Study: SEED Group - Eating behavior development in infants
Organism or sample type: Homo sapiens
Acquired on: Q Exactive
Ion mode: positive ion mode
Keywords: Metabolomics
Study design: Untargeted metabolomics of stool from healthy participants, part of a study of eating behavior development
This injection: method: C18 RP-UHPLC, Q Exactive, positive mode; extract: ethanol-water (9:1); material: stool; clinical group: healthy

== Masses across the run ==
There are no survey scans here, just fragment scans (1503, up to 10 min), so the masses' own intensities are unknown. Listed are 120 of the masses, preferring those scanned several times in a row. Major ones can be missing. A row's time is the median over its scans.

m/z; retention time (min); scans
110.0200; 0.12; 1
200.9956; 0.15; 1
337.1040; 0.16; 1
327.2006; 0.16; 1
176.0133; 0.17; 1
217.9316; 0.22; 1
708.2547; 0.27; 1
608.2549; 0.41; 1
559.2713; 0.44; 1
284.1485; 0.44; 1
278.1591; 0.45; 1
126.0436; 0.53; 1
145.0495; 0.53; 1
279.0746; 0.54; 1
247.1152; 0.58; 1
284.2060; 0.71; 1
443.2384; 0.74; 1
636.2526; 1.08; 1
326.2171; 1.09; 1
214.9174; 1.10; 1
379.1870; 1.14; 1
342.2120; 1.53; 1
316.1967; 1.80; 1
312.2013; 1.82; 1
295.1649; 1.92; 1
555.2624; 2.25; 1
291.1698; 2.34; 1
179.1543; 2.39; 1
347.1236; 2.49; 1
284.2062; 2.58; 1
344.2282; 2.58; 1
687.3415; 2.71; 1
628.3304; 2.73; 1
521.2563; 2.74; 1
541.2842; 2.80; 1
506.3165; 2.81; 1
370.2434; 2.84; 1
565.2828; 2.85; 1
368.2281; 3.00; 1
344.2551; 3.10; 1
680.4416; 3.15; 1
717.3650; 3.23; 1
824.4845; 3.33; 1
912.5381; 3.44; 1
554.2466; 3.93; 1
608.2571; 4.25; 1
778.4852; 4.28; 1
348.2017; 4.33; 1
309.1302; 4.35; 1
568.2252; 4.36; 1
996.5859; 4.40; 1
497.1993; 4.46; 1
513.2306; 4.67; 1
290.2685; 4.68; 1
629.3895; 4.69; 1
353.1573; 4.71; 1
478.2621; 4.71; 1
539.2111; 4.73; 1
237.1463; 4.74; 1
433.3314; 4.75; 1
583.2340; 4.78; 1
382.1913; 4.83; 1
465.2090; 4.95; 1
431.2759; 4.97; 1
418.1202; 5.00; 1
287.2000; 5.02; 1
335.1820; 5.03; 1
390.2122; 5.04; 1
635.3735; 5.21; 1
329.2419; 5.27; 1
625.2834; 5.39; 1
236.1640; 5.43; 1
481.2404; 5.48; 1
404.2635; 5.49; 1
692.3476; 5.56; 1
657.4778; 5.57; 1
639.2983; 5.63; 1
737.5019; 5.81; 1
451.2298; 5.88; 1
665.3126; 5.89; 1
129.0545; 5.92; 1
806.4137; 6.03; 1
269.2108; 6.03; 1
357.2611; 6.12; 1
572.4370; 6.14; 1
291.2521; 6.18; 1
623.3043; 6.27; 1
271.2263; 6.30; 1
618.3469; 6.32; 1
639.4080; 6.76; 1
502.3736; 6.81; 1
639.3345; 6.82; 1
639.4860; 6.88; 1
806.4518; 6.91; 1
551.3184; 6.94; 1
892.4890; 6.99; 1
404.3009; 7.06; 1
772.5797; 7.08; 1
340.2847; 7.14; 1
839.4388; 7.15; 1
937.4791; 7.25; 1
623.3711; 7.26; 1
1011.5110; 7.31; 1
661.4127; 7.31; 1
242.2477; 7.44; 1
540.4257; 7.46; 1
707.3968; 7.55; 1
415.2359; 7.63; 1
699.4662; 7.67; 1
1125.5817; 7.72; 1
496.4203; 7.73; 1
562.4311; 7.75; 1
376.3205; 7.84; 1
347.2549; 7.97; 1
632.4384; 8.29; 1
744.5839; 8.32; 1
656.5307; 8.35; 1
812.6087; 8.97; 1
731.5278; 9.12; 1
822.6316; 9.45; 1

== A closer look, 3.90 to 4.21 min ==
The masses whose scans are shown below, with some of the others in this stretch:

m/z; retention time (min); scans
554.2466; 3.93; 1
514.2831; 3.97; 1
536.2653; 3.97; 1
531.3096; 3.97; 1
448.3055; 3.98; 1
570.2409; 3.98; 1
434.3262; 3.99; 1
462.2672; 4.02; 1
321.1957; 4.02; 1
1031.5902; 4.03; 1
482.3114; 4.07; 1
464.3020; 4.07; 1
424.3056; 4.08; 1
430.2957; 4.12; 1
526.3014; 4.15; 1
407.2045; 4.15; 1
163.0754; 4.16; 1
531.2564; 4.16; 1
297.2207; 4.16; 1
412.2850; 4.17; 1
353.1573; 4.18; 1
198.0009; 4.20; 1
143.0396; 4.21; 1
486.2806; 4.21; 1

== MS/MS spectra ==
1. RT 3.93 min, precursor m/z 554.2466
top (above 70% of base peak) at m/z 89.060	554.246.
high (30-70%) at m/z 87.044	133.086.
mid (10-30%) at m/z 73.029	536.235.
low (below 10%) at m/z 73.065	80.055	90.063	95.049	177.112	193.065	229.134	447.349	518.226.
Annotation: Neutral losses: H2O to 536.235. Low-mass fragments fit 89.060 C4H9O2+, 87.044 C4H7O2+, 73.029 C3H5O2+. Often a marker: 89.060 (polyethylene glycol unit); isomers are possible. Ranked ion formulas (unconfirmed): C23H40NO14+, score 0.32. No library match.

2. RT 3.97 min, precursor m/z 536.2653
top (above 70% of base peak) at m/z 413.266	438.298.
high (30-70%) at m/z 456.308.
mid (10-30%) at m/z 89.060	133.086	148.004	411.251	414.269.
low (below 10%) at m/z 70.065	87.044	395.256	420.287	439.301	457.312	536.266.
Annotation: Neutral losses: SO3 to 456.308. Tentative composition C26H43NNaO7S+. Likely class: Steroids and steroid derivatives.

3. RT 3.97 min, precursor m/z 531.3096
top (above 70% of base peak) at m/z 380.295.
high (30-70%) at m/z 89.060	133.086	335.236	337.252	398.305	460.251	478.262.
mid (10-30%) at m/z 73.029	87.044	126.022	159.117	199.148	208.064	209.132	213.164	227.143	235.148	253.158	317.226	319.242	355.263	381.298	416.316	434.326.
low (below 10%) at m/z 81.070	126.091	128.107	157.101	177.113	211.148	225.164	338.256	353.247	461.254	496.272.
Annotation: Tentative composition C26H47N2O7S+. Another ion of the same compound would help confirm this.

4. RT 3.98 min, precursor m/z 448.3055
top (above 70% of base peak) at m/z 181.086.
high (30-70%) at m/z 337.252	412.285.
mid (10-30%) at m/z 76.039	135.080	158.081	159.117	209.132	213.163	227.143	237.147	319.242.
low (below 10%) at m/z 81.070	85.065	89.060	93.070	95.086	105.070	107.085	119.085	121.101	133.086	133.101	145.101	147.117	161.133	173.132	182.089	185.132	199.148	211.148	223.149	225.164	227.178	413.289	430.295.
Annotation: Ion formula C26H42NO5+; adduct and structure open.

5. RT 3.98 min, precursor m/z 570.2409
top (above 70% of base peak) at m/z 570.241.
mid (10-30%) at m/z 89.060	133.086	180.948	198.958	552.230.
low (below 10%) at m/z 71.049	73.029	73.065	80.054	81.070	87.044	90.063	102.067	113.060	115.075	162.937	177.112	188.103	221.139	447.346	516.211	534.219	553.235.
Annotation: Neutral losses: H2O to 552.230, 2 H2O to 534.219, 3 H2O to 516.211. Low-mass fragments fit 89.060 C4H9O2+, 87.044 C4H7O2+, 73.065 C4H9O+, 73.029 C3H5O2+, 71.049 C4H7O+. Often a marker: 89.060 (polyethylene glycol unit); isomers are possible. No confident formula. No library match.

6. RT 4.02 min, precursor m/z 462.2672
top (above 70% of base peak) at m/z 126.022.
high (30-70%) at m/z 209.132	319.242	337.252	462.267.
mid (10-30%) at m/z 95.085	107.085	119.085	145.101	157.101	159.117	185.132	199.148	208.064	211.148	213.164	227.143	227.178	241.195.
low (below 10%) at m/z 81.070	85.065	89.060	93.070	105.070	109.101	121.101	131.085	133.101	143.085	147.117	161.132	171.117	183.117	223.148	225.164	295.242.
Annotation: Tentative composition C26H40NO4S+.

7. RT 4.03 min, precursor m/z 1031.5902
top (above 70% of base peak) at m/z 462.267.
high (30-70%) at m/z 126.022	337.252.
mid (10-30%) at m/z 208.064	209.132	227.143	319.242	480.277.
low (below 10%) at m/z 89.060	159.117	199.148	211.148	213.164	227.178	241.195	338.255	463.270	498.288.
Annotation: Ion formula C52H91N2O14S2+; adduct and structure open. Likely class: Steroids and steroid derivatives.

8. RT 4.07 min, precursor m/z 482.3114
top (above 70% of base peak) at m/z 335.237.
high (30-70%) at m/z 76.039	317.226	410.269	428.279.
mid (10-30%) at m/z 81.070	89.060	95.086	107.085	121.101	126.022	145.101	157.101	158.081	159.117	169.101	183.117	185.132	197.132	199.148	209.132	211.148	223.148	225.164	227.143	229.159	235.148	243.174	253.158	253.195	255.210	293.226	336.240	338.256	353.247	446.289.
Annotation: Ion C26H44NO7+, likely [M+H]+ of C26H43NO7; structure open. Likely class: Steroids and steroid derivatives.

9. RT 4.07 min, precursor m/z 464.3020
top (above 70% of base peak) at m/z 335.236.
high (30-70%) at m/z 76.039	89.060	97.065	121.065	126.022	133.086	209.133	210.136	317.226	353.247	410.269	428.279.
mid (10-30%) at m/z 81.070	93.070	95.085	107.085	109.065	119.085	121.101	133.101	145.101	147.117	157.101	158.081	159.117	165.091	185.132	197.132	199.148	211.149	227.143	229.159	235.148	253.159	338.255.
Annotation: Appears at about the same time as scan 8, and the two masses fit one molecule, C26H43NO7, as [M+H]+ there and [M+H-H2O]+ here. From this scan alone: Tentatively 7-oxo-glycodeoxycholate, CC(CCC(=O)NCC(=O)O)C1CCC2C3C(=O)CC4CC(O)CCC4(C)C3CC(O)C12C or a related isomer (C26H41NO6, [M+H]+). Likely class: Steroids and steroid derivatives.
Chance of each structure for C26H41NO6 [M+H]+: 7-oxo-glycodeoxycholate, CC(CCC(=O)NCC(=O)O)C1CCC2C3C(=O)CC4CC(O)CCC4(C)C3CC(O)C12C (0.32); none of these (0.68)

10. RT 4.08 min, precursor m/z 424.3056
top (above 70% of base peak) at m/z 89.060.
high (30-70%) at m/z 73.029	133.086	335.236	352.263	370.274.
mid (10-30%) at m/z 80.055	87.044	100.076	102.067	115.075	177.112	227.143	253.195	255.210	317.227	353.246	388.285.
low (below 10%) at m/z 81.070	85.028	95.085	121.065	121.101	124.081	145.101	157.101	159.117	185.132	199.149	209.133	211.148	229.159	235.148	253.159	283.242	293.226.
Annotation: Ion formula C24H42NO5+; adduct and structure open. Likely class: Steroids and steroid derivatives.

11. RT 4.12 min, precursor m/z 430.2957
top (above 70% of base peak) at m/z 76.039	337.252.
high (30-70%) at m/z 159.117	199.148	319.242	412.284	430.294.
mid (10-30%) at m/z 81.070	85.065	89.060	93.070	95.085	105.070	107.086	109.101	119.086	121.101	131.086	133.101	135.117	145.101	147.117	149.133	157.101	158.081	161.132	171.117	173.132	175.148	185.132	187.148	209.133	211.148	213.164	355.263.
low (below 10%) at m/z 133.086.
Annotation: Neutral losses: H2O to 412.284, C2H5NO2 to 355.263. [M+H-2H2O]+ of C26H43NO6; best candidate, uncertain: glycohyocholic acid, CC(CCC(=O)NCC(=O)O)C1CCC2C3C(O)C(O)C4CC(O)CCC4(C)C3CCC12C.
Chance of each structure for C26H43NO6 [M+H-2H2O]+: glycohyocholic acid, CC(CCC(=O)NCC(=O)O)C1CCC2C3C(O)C(O)C4CC(O)CCC4(C)C3CCC12C (0.52); none of these (0.48)

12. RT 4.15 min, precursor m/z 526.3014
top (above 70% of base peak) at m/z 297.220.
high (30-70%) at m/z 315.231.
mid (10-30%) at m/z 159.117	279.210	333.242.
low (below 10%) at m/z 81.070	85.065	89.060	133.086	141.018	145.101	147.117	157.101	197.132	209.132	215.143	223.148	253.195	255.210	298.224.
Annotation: Ion C27H44NO9+, likely [M+NH4]+ of C27H40O9; structure open.

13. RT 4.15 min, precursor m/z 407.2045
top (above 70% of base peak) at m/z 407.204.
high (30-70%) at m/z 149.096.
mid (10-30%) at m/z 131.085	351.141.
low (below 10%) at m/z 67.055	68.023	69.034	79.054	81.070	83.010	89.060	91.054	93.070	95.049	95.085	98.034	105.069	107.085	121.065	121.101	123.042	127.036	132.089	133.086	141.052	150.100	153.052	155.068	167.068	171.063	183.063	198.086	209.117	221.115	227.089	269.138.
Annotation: Neutral losses: C4H8 to 351.141. Ion C20H32NaO7+, likely [M+Na]+ of C20H32O7; structure open.

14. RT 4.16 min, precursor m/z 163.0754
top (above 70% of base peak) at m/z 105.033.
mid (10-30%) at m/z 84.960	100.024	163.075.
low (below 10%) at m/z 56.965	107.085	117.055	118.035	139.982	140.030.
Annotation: Ion formula C10H11O2+; adduct and structure open.

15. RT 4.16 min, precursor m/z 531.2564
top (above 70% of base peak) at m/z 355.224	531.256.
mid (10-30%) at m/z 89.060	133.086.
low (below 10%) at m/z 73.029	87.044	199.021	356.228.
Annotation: Appears at about the same time as scan 12, and the two masses fit one molecule, C27H40O9, as [M+NH4]+ there and [M+Na]+ here. That would make the ion C27H40NaO9+.
Chance of each structure for C27H40O9 [M+Na]+: CC12CCC(O)CC1=CCC1C2CCC2(C)C(C(=O)COC3OC(C(=O)O)C(O)C(O)C3O)CCC12 (0.39); CC(=O)C1(O)CCC2C3CCC4CC(OC5OC(C(=O)O)C(O)C(O)C5O)=CCC4(C)C3CCC21C (0.04); none of these (0.57)

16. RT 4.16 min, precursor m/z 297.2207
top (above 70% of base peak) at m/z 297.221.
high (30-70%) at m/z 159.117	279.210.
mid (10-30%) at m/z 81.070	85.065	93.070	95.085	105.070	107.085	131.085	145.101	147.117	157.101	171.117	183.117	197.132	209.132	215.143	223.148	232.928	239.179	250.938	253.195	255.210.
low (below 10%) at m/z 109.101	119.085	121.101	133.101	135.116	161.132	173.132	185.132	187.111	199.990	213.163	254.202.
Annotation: Ion formula C21H29O+; adduct and structure open. Likely class: Steroids and steroid derivatives.

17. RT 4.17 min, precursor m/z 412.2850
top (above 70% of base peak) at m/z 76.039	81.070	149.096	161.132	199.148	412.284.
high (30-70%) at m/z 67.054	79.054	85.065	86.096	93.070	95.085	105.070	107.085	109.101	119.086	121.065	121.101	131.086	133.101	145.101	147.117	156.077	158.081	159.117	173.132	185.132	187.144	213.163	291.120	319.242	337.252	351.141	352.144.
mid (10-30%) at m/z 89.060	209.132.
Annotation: Ion formula C26H38NO3+; adduct and structure open. Likely class: Steroids and steroid derivatives.

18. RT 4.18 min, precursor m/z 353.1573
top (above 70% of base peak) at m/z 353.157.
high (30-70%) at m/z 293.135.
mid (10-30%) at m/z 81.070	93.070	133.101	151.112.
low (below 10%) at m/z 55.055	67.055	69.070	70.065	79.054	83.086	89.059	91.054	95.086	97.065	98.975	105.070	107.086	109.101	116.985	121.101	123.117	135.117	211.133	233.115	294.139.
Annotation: Ion C16H26NaO7+, likely [M+Na]+ of C16H26O7; structure open.

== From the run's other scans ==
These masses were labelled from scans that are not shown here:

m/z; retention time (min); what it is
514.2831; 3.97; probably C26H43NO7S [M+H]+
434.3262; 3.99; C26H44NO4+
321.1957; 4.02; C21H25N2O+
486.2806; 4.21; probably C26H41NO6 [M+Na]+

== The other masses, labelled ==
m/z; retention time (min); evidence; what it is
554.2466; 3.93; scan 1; unknown
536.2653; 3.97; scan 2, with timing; probably [M+Na]+ of the molecule that gives 514.2831 (C26H43NO7S)
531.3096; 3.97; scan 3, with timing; probably [M+NH4]+ of the molecule that gives 514.2831 (C26H43NO7S)
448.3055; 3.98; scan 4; C26H42NO5+
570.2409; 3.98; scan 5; unknown
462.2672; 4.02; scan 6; tentatively C26H40NO4S+
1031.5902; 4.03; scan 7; C52H91N2O14S2+
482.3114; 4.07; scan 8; probably C26H43NO7 [M+H]+
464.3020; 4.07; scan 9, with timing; tentatively 7-oxo-glycodeoxycholate or an isomer, C26H41NO6 [M+H]+, though it may just be [M+H-H2O]+ of the molecule that gives 482.3114 (C26H43NO7)
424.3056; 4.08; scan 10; C24H42NO5+
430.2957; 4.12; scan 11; tentatively glycohyocholic acid, C26H43NO6 [M+H-2H2O]+
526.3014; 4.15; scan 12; probably C27H40O9 [M+NH4]+
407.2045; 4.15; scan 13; probably C20H32O7 [M+Na]+
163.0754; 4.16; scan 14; C10H11O2+
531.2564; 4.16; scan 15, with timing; probably [M+Na]+ of the molecule that gives 526.3014 (C27H40O9)
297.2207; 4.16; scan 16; C21H29O+
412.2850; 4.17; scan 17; C26H38NO3+
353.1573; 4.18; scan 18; probably C16H26O7 [M+Na]+
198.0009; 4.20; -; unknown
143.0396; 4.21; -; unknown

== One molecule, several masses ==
- At 3.97 min, 3 masses probably come from one molecule, C26H43NO7S: 514.2831 [M+H]+, 536.2653 [M+Na]+ and 531.3096 [M+NH4]+.
- At 4.15 min, 2 masses probably come from one molecule, C27H40O9: 526.3014 [M+NH4]+ and 531.2564 [M+Na]+.